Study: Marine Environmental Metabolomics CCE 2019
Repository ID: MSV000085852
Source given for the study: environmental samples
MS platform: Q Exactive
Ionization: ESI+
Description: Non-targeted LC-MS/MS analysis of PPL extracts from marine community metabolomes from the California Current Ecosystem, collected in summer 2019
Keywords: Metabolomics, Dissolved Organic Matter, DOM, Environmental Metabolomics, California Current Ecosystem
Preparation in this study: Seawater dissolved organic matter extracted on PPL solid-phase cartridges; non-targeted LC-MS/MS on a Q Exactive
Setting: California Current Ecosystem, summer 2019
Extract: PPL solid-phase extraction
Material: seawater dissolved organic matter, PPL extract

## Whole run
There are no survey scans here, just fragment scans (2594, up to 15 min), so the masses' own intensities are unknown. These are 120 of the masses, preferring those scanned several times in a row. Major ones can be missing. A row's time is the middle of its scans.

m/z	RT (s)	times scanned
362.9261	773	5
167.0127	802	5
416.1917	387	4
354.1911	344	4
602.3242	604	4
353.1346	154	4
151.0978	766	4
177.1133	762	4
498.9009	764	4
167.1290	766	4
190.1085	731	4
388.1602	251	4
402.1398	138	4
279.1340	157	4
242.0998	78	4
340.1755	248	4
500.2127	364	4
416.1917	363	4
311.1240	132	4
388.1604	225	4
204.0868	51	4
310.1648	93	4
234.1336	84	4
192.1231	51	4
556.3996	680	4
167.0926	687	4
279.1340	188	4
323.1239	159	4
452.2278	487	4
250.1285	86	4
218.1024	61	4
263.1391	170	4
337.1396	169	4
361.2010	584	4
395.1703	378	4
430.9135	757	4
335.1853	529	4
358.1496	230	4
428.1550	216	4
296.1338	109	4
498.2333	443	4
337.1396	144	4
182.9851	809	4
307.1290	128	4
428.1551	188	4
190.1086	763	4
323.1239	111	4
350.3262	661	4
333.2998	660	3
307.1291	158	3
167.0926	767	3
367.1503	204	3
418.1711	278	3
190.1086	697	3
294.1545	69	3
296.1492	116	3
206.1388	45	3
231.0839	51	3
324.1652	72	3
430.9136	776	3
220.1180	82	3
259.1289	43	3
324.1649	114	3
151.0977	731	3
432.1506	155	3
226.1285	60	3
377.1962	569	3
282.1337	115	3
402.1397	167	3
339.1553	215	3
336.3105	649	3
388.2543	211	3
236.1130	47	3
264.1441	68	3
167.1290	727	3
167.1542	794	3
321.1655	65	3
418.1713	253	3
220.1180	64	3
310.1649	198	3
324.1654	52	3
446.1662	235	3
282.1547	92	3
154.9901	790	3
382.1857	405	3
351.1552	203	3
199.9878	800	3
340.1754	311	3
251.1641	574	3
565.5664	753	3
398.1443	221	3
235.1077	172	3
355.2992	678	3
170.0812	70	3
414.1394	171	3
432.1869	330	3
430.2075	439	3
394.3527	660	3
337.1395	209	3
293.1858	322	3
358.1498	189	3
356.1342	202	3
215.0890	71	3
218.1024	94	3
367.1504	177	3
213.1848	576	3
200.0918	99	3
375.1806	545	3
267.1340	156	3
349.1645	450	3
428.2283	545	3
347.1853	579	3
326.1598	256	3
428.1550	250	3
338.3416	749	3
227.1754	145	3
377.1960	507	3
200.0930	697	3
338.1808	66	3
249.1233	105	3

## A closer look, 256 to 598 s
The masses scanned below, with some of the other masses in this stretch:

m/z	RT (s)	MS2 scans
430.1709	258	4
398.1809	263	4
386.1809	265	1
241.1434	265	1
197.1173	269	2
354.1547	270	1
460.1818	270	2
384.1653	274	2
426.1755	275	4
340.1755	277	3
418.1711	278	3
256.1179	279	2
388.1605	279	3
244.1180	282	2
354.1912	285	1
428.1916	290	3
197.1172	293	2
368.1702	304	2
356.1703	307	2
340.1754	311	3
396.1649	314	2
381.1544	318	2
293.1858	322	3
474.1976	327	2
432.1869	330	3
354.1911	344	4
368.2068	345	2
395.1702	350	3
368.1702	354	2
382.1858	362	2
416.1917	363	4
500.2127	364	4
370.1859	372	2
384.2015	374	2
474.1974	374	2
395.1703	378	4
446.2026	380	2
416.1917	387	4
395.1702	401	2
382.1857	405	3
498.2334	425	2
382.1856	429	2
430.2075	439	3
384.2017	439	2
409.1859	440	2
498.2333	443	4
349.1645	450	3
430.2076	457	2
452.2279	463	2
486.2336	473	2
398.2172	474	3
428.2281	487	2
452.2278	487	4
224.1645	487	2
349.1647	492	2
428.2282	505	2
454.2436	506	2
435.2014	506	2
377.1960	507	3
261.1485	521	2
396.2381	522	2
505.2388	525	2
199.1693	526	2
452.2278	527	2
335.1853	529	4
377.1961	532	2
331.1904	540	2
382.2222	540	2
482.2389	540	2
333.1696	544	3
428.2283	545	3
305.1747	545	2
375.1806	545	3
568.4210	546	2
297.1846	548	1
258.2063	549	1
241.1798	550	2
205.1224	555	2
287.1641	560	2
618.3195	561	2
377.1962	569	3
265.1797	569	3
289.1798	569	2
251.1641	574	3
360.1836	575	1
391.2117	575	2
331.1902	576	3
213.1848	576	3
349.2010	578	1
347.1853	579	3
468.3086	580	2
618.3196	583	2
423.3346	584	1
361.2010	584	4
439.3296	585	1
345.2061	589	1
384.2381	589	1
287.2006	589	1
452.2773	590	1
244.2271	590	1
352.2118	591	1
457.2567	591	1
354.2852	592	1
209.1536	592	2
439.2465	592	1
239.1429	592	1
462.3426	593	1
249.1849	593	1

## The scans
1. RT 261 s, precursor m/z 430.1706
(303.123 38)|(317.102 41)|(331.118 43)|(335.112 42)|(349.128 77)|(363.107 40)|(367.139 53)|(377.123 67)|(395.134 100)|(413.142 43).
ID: Likely formula C19H24O10 ([M+NH4]+, ion C19H28NO10+).
Peaks:
395.134 = C19H23O9+ (loss of H2O + NH3)
367.139 = C18H23O8+ (loss of CH5NO2)
349.128 = C18H21O7+
335.112 = C17H19O7+
331.118 = C18H19O6+
317.102 = C17H17O6+
303.123 = C17H19O5+

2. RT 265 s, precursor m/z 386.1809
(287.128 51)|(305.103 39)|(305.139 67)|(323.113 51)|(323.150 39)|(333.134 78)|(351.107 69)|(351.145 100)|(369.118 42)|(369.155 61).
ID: Likely formula C18H24O8 ([M+NH4]+, ion C18H28NO8+).
Peaks:
369.155 = C18H25O8+ (loss of NH3)
351.145 = C18H23O7+ (loss of H2O + NH3)
333.134 = C18H21O6+ (loss of 2 H2O + NH3)
323.150 = C17H23O6+ (loss of CH5NO2)
323.113 = C16H19O7+
305.139 = C17H21O5+
305.103 = C16H17O6+
287.128 = C17H19O4+

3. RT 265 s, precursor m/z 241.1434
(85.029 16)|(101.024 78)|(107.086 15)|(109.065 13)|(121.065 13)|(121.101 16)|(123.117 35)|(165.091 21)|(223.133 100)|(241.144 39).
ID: Likely formula C13H20O4 ([M+H]+, ion C13H21O4+).
Peaks:
241.144 = precursor
223.133 = C13H19O3+ (loss of H2O)
165.091 = C10H13O2+ (loss of C3H8O2)
123.117 = C9H15+
121.101 = C9H13+
121.065 = C8H9O+
109.065 = C7H9O+
107.086 = C8H11+
101.024 = C4H5O3+
85.029 = C4H5O2+

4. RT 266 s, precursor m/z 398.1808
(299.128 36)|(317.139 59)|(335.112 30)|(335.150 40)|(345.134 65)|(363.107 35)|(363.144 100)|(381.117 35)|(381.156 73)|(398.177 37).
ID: Likely formula C19H24O8 ([M+NH4]+, ion C19H28NO8+).
Peaks:
381.156 = C19H25O8+ (loss of NH3)
363.144 = C19H23O7+ (loss of H2O + NH3)
345.134 = C19H21O6+ (loss of 2 H2O + NH3)
335.150 = C18H23O6+ (loss of CH5NO2)
335.112 = C17H19O7+
317.139 = C18H21O5+
299.128 = C18H19O4+

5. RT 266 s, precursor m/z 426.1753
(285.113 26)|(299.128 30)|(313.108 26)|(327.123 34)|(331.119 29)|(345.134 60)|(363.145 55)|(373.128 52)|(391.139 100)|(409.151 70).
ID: Likely formula C20H24O9 ([M+NH4]+, ion C20H28NO9+).
Peaks:
409.151 = C20H25O9+ (loss of NH3)
391.139 = C20H23O8+ (loss of H2O + NH3)
373.128 = C20H21O7+ (loss of 2 H2O + NH3)
363.145 = C19H23O7+ (loss of CH5NO2)
345.134 = C19H21O6+
331.119 = C18H19O6+
327.123 = C19H19O5+
313.108 = C18H17O5+
299.128 = C18H19O4+
285.113 = C17H17O4+

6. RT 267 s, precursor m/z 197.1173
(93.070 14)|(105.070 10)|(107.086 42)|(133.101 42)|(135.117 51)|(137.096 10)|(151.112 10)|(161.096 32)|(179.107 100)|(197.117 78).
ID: C11H16O3, seen as [M+H]+. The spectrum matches Loliolide, CC1(C)CC(O)CC2(C)OC(=O)C=C12 (MSI level 2). No standard was run, so an isomer is possible.
Peaks:
197.117 = precursor
179.107 = C11H15O2+ (loss of H2O)
161.096 = C11H13O+ (loss of 2 H2O)
151.112 = C10H15O+ (loss of CH2O2)
137.096 = C9H13O+ (loss of C2H4O2)
135.117 = C10H15+ (loss of CH2O3)
133.101 = C10H13+ (loss of CH2O2 + H2O)
107.086 = C8H11+ (loss of C3H6O3)
105.070 = C8H9+ (loss of C3H8O3)
93.070 = C7H9+

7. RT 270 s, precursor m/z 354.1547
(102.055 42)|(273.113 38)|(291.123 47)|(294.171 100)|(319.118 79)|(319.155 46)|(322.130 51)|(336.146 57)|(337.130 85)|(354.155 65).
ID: The ion is C17H24NO7+.
Peaks:
354.155 = precursor
337.130 = C17H21O7+ (loss of NH3)
336.146 = C17H22NO6+ (loss of H2O)
322.130 = C16H20NO6+ (loss of CH4O)
319.118 = C17H19O6+ (loss of H2O + NH3)
291.123 = C16H19O5+ (loss of CH5NO2)
273.113 = C16H17O4+
102.055 = C4H8NO2+

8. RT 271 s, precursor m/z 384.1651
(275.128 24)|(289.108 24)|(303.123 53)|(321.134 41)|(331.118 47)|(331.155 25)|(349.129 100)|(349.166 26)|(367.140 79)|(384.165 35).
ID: The ion is C18H26NO8+.
Peaks:
384.165 = precursor
367.140 = C18H23O8+ (loss of NH3)
349.129 = C18H21O7+ (loss of H2O + NH3)
331.118 = C18H19O6+ (loss of 2 H2O + NH3)
321.134 = C17H21O6+ (loss of CH5NO2)
303.123 = C17H19O5+
289.108 = C16H17O5+
275.128 = C16H19O4+

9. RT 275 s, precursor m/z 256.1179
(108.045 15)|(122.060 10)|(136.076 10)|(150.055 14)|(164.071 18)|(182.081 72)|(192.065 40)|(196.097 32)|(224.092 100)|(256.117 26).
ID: The ion is C12H18NO5+.
Peaks:
256.117 = precursor
224.092 = C11H14NO4+ (loss of CH4O)
196.097 = C10H14NO3+ (loss of C2H4O2)
192.065 = C10H10NO3+
182.081 = C9H12NO3+ (loss of C3H6O2)
164.071 = C9H10NO2+ (loss of C3H8O3)
150.055 = C8H8NO2+
136.076 = C8H10NO+
122.060 = C7H8NO+
108.045 = C6H6NO+

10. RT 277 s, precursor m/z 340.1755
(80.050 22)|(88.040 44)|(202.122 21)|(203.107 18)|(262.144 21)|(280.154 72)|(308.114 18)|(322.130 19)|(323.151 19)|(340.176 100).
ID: The ion is C17H26NO6+.
Peaks:
340.176 = precursor
323.151 = C17H23O6+ (loss of NH3)
280.154 = C15H22NO4+ (loss of C2H4O2)
262.144 = C15H20NO3+ (loss of C2H6O3)
203.107 = C13H15O2+
202.122 = C13H16NO+
88.040 = C3H6NO2+
80.050 = C5H6N+

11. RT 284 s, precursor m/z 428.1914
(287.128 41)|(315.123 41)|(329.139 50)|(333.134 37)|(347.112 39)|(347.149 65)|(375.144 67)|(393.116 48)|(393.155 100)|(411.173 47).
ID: Likely formula C20H26O9 ([M+NH4]+, ion C20H30NO9+).
Peaks:
393.155 = C20H25O8+ (loss of H2O + NH3)
375.144 = C20H23O7+ (loss of 2 H2O + NH3)
347.149 = C19H23O6+
333.134 = C18H21O6+
329.139 = C19H21O5+
315.123 = C18H19O5+
287.128 = C17H19O4+

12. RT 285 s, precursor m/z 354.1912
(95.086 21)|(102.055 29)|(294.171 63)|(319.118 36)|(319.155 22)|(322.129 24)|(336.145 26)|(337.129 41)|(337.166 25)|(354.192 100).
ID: The ion is C18H28NO6+.
Peaks:
354.192 = precursor
337.166 = C18H25O6+ (loss of NH3)
319.155 = C18H23O5+ (loss of H2O + NH3)
294.171 = C16H24NO4+ (loss of C2H4O2)
95.086 = C7H11+

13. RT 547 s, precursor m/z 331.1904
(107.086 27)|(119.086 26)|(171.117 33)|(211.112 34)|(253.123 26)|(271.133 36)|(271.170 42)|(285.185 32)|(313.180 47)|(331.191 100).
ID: The ion is C20H27O4+.
Peaks:
331.191 = precursor
313.180 = C20H25O3+ (loss of H2O)
285.185 = C19H25O2+ (loss of CH2O2)
271.170 = C18H23O2+ (loss of C2H4O2)
271.133 = C17H19O3+ (loss of C3H8O)
253.123 = C17H17O2+
211.112 = C15H15O+
171.117 = C13H15+
119.086 = C9H11+
107.086 = C8H11+

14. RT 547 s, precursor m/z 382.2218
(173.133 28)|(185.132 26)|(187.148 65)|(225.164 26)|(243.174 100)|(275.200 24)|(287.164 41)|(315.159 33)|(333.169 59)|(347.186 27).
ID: Likely formula C20H28O6 ([M+NH4]+, ion C20H32NO6+).
Peaks:
347.186 = C20H27O5+ (loss of H2O + NH3)
287.164 = C18H23O3+
275.200 = C18H27O2+
243.174 = C17H23O+
225.164 = C17H21+
187.148 = C14H19+
185.132 = C14H17+
173.133 = C13H17+

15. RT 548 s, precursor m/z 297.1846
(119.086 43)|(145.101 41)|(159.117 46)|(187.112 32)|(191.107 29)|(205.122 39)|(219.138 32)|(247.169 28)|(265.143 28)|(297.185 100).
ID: The ion is C20H25O2+.
Peaks:
297.185 = precursor
247.169 = C16H23O2+ (loss of C4H2)
219.138 = C14H19O2+ (loss of C6H6)
205.122 = C13H17O2+ (loss of C7H8)
191.107 = C12H15O2+
187.112 = C13H15O+
159.117 = C12H15+
145.101 = C11H13+
119.086 = C9H11+

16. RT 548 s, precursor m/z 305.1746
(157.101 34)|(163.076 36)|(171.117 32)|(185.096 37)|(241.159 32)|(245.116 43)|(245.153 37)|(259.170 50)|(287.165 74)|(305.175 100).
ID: The ion is C18H25O4+.
Peaks:
305.175 = precursor
287.165 = C18H23O3+ (loss of H2O)
259.170 = C17H23O2+ (loss of CH2O2)
245.153 = C16H21O2+ (loss of C2H4O2)
241.159 = C17H21O+ (loss of CH2O2 + H2O)
185.096 = C13H13O+
171.117 = C13H15+
163.076 = C10H11O2+
157.101 = C12H13+

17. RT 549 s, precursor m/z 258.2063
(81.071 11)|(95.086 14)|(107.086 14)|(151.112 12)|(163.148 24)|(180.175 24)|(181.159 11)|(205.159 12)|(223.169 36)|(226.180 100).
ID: The ion is C14H28NO3+. Class: Fatty Acyls.
Peaks:
226.180 = C13H24NO2+ (loss of CH4O)
223.169 = C14H23O2+ (loss of H2O + NH3)
205.159 = C14H21O+ (loss of 2 H2O + NH3)
181.159 = C12H21O+ (loss of C2H7NO2)
180.175 = C12H22N+ (loss of C2H6O3)
163.148 = C12H19+
107.086 = C8H11+
95.086 = C7H11+
81.071 = C6H9+

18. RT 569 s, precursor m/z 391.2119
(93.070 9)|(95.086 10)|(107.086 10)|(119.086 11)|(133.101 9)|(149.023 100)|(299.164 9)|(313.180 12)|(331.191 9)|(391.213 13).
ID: Likely formula C22H30O6 ([M+H]+, ion C22H31O6+).
Peaks:
391.213 = precursor
331.191 = C20H27O4+ (loss of C2H4O2)
313.180 = C20H25O3+ (loss of C2H6O3)
299.164 = C19H23O3+ (loss of C3H8O3)
149.023 = C8H5O3+
133.101 = C10H13+
119.086 = C9H11+
107.086 = C8H11+
95.086 = C7H11+
93.070 = C7H9+

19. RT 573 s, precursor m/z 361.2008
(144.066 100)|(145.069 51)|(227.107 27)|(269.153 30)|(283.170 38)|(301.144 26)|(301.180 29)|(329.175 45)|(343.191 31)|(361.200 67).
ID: Best ion formula, uncertain: C21H29O5+.
Peaks:
361.200 = precursor
343.191 = C21H27O4+ (loss of H2O)
329.175 = C20H25O4+ (loss of CH4O)
301.180 = C19H25O3+ (loss of C2H4O2)
301.144 = C18H21O4+ (loss of C3H8O)
283.170 = C19H23O2+ (loss of C2H6O3)
227.107 = C15H15O2+

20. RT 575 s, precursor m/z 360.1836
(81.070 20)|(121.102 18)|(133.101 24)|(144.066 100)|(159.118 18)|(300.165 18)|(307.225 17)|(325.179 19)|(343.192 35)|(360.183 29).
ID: Low-mass fragments fit 159.118 C12H15+, 144.066 C6H10NO3+, 133.101 C10H13+, 121.102 C9H13+, 81.070 C6H9+. No confident formula. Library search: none.

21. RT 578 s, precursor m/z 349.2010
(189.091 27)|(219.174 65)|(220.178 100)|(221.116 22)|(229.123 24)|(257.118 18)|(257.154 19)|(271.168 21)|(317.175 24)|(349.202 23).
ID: Likely formula C20H28O5 ([M+H]+, ion C20H29O5+).
Peaks:
349.202 = precursor
317.175 = C19H25O4+ (loss of CH4O)
257.154 = C17H21O2+ (loss of C3H8O3)
229.123 = C15H17O2+
219.174 = C15H23O+
189.091 = C12H13O2+

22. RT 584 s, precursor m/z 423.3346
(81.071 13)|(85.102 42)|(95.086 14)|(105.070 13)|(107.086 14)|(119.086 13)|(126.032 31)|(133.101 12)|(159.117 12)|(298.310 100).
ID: Low-mass fragments fit 159.117 C12H15+, 133.101 C10H13+, 119.086 C9H11+, 107.086 C8H11+, 105.070 C8H9+, 95.086 C7H11+, 85.102 C6H13+, 81.071 C6H9+. No confident formula. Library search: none.

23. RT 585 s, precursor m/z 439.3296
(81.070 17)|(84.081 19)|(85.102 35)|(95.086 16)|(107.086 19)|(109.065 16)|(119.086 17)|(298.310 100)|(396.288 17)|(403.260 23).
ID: Losses from the precursor: C2H8NO4P to 298.310. Low-mass fragments fit 119.086 C9H11+, 109.065 C7H9O+, 107.086 C8H11+, 95.086 C7H11+, 85.102 C6H13+, 84.081 C5H10N+, 81.070 C6H9+. No confident formula. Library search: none.

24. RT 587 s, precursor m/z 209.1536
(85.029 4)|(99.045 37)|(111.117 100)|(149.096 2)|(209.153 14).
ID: The ion is C13H21O2+.
Peaks:
209.153 = precursor
111.117 = C8H15+ (loss of C5H6O2)
99.045 = C5H7O2+

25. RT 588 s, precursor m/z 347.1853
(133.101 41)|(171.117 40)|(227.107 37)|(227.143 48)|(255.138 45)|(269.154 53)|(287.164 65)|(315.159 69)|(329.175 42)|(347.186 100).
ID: The ion is C20H27O5+.
Peaks:
347.186 = precursor
315.159 = C19H23O4+ (loss of CH4O)
287.164 = C18H23O3+ (loss of C2H4O2)
269.154 = C18H21O2+ (loss of C2H6O3)
255.138 = C17H19O2+ (loss of C3H8O3)
227.143 = C16H19O+
227.107 = C15H15O2+
171.117 = C13H15+
133.101 = C10H13+

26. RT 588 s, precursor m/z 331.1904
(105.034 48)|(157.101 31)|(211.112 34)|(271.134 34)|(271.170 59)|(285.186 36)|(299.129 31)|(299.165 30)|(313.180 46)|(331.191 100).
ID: Appears at about the same time as scan 21, and the two masses fit one molecule, C20H28O5, as [M+H]+ there and [M+H-H2O]+ here. That would make the ion C20H27O4+.
Peaks:
331.191 = precursor
313.180 = C20H25O3+ (loss of H2O)
299.165 = C19H23O3+ (loss of CH4O)
285.186 = C19H25O2+ (loss of CH2O2)
271.170 = C18H23O2+ (loss of C2H4O2)
271.134 = C17H19O3+ (loss of C3H8O)
211.112 = C15H15O+
157.101 = C12H13+
105.034 = C7H5O+

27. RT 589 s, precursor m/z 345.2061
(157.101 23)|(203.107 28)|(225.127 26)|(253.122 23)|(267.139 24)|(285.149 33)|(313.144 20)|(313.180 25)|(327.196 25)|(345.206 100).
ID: The ion is C21H29O4+.
Peaks:
345.206 = precursor
327.196 = C21H27O3+ (loss of H2O)
313.180 = C20H25O3+ (loss of CH4O)
285.149 = C18H21O3+ (loss of C3H8O)
267.139 = C18H19O2+
225.127 = C16H17O+
203.107 = C13H15O2+
157.101 = C12H13+

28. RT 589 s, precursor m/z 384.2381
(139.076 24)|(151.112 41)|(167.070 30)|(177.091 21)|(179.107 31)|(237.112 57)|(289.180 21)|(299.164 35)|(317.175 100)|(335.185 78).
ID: Likely formula C20H30O6 ([M+NH4]+, ion C20H34NO6+).
Peaks:
335.185 = C19H27O5+
317.175 = C19H25O4+
289.180 = C18H25O3+
237.112 = C13H17O4+
179.107 = C11H15O2+
177.091 = C11H13O2+
167.070 = C9H11O3+
151.112 = C10H15O+
139.076 = C8H11O2+

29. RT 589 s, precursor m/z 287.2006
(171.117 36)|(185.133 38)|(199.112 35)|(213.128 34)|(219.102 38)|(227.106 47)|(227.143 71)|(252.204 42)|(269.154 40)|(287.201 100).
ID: The ion is C19H27O2+.
Peaks:
287.201 = precursor
227.143 = C16H19O+ (loss of C3H8O)
213.128 = C15H17O+ (loss of C4H10O)
199.112 = C14H15O+ (loss of C5H12O)
185.133 = C14H17+
171.117 = C13H15+

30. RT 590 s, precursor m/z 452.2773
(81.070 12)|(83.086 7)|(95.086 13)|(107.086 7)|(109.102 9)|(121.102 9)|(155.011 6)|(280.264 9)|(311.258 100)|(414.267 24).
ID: Fragments are those of a lysophosphatidylethanolamine. Mass fits LPE 16:1, C21H42NO7P, as [M+H]+. Double-bond position and branching are not determined.
Peaks:
311.258 = C19H35O3+
280.264 = C18H34NO+
155.011 = C3H8O5P+
121.102 = C9H13+
109.102 = C8H13+
107.086 = C8H11+
95.086 = C7H11+
83.086 = C6H11+
81.070 = C6H9+

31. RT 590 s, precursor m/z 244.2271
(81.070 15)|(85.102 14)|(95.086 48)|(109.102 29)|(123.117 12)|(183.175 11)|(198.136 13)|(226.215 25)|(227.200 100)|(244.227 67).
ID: The ion is C14H30NO2+.
Peaks:
244.227 = precursor
227.200 = C14H27O2+ (loss of NH3)
183.175 = C12H23O+ (loss of C2H7NO)
123.117 = C9H15+
109.102 = C8H13+
95.086 = C7H11+
85.102 = C6H13+
81.070 = C6H9+

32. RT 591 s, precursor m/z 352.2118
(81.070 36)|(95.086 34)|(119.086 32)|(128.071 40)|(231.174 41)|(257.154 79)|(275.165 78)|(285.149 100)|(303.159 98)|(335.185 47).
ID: The ion is C19H30NO5+.
Peaks:
335.185 = C19H27O5+ (loss of NH3)
303.159 = C18H23O4+
285.149 = C18H21O3+
275.165 = C17H23O3+ (loss of C2H7NO2)
257.154 = C17H21O2+
231.174 = C16H23O+
119.086 = C9H11+
95.086 = C7H11+
81.070 = C6H9+

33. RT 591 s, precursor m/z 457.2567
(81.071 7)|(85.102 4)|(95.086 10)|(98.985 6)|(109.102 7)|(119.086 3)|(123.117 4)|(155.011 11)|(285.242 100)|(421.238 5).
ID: Probably LPG 14:0, C20H41O9P, as [M+H]+.
Peaks:
421.238 = C20H38O7P+ (loss of 2 H2O)
285.242 = C17H33O3+
155.011 = C3H8O5P+
109.102 = C8H13+
98.985 = H4O4P+
95.086 = C7H11+
81.071 = C6H9+

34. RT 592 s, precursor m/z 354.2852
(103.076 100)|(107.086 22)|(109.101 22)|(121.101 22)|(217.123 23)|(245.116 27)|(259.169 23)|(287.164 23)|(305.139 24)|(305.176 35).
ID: Low-mass fragments fit 121.101 C9H13+, 109.101 C8H13+, 107.086 C8H11+, 103.076 C5H11O2+. No confident formula. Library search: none.

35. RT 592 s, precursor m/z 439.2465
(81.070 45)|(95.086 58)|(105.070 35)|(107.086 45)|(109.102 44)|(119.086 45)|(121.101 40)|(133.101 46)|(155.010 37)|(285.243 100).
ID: Tentatively the lipid LPG 14:0 (C20H41O9P, [M+H-H2O]+).
Peaks:
285.243 = C17H33O3+
155.010 = C3H8O5P+
133.101 = C10H13+
121.101 = C9H13+
119.086 = C9H11+
109.102 = C8H13+
107.086 = C8H11+
105.070 = C8H9+
95.086 = C7H11+
81.070 = C6H9+

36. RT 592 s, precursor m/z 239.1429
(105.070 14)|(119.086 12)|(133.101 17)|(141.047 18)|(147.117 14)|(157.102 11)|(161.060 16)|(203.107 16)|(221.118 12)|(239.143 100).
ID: Best ion formula, uncertain: C17H19O+. A better scan would help confirm this.
Peaks:
239.143 = precursor
157.102 = C12H13+ (loss of C5H6O)
147.117 = C11H15+ (loss of C6H4O)
133.101 = C10H13+
119.086 = C9H11+
105.070 = C8H9+

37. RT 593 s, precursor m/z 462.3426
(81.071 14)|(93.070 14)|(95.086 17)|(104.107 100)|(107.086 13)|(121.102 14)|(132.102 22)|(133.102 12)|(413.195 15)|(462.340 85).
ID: Ranked ion formulas (unconfirmed): C24H48NO7+ 0.71. Under C24H48NO7+: fragment formulas: 133.102 C10H13+, 121.102 C9H13+, 107.086 C8H11+, 95.086 C7H11+, 93.070 C7H9+, 81.071 C6H9+. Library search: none.

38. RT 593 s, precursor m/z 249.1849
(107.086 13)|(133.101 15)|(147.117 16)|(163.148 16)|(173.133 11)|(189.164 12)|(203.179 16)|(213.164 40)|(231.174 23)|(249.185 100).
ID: The ion is C16H25O2+.
Peaks:
249.185 = precursor
231.174 = C16H23O+ (loss of H2O)
213.164 = C16H21+ (loss of 2 H2O)
203.179 = C15H23+ (loss of CH2O2)
189.164 = C14H21+ (loss of C2H4O2)
173.133 = C13H17+ (loss of C3H8O2)
163.148 = C12H19+ (loss of C4H6O2)
147.117 = C11H15+
133.101 = C10H13+
107.086 = C8H11+

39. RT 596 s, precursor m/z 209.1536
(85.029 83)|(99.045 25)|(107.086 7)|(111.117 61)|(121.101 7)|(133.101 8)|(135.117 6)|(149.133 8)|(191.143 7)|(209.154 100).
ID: The ion is C13H21O2+.
Peaks:
209.154 = precursor
191.143 = C13H19O+ (loss of H2O)
149.133 = C11H17+ (loss of C2H4O2)
135.117 = C10H15+ (loss of C3H6O2)
133.101 = C10H13+ (loss of C3H8O2)
121.101 = C9H13+ (loss of C4H8O2)
111.117 = C8H15+ (loss of C5H6O2)
107.086 = C8H11+
99.045 = C5H7O2+
85.029 = C4H5O2+

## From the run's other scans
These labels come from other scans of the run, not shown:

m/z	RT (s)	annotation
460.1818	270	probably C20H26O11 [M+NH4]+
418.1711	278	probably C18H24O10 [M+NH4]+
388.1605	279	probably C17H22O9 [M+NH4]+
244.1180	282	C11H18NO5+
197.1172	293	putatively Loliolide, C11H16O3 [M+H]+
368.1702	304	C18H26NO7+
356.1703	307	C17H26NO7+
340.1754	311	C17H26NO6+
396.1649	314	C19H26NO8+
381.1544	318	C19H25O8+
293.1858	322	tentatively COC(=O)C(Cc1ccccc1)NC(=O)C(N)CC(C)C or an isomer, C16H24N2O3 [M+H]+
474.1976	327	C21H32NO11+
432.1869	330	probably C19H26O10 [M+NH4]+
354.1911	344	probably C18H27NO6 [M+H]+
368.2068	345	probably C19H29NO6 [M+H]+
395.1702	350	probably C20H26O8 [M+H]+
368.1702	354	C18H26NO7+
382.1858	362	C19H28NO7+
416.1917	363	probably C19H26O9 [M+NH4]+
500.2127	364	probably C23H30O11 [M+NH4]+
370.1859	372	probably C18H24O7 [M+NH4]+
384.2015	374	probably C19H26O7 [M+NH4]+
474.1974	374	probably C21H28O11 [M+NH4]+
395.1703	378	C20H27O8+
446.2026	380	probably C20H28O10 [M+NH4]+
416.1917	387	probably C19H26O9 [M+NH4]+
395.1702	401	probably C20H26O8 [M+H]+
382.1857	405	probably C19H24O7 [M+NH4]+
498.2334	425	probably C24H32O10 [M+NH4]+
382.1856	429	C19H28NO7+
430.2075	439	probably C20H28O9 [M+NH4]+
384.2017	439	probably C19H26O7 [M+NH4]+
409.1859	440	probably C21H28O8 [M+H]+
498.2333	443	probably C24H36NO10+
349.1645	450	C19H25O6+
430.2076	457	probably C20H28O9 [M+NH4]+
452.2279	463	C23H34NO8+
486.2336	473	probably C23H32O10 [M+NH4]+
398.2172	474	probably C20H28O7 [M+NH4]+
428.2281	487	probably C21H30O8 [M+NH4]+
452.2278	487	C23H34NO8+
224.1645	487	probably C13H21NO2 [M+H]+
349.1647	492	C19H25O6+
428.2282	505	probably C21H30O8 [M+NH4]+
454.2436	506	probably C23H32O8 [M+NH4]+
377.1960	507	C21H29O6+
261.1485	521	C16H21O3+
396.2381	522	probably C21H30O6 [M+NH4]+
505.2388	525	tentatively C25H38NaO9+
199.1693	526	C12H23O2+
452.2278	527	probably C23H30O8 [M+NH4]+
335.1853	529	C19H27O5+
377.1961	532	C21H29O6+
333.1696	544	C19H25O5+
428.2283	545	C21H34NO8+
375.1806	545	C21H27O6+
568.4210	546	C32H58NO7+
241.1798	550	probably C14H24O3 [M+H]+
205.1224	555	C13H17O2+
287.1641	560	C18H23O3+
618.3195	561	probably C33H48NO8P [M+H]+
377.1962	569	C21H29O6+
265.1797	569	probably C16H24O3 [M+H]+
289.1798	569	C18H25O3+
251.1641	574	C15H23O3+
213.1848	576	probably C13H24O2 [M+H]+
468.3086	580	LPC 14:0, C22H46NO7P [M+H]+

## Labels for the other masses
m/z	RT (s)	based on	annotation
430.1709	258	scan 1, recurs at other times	probably C19H24O10 [M+NH4]+ (perhaps background, or a peak's tail)
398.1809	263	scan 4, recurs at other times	probably C19H24O8 [M+NH4]+ (perhaps background, or a peak's tail)
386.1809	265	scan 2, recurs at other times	probably C18H24O8 [M+NH4]+ (perhaps background, or a peak's tail)
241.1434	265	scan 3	probably C13H20O4 [M+H]+
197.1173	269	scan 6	putatively Loliolide, C11H16O3 [M+H]+
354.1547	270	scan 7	C17H24NO7+
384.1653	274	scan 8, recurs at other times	C18H26NO8+ (perhaps background, or a peak's tail)
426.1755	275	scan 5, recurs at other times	probably C20H24O9 [M+NH4]+ (perhaps background, or a peak's tail)
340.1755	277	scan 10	C17H26NO6+
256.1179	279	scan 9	C12H18NO5+
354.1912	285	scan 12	C18H28NO6+
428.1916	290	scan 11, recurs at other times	probably C20H26O9 [M+NH4]+ (perhaps background, or a peak's tail)
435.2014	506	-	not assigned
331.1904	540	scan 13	C20H27O4+
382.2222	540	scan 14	probably C20H28O6 [M+NH4]+
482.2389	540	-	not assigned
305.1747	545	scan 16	C18H25O4+
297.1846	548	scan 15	C20H25O2+
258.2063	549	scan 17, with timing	probably [M+NH4]+ of the molecule that gives 241.1798 (C14H24O3)
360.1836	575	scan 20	not assigned
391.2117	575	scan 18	probably C22H30O6 [M+H]+
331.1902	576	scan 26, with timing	probably [M+H-H2O]+ of the molecule that gives 349.2010 (C20H28O5)
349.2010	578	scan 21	probably C20H28O5 [M+H]+
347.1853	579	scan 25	C20H27O5+
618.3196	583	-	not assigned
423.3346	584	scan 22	not assigned
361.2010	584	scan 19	tentatively C21H29O5+
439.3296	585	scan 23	not assigned
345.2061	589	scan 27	C21H29O4+
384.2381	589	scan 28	probably C20H30O6 [M+NH4]+
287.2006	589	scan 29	C19H27O2+
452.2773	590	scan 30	LPE 16:1, C21H42NO7P [M+H]+
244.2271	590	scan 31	C14H30NO2+
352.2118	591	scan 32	C19H30NO5+
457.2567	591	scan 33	likely LPG 14:0, C20H41O9P [M+H]+
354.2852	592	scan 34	not assigned
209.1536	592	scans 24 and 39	C13H21O2+
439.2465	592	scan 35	tentatively LPG 14:0, C20H41O9P [M+H-H2O]+
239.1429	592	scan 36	tentatively C17H19O+
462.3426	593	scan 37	not assigned
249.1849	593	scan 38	C16H25O2+

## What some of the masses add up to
- At 550 s, 2 masses probably come from one molecule, C14H24O3: 241.1798 [M+H]+ and 258.2063 [M+NH4]+.
- At 578 s, 2 masses probably come from one molecule, C20H28O5: 349.2010 [M+H]+ and 331.1902 [M+H-H2O]+.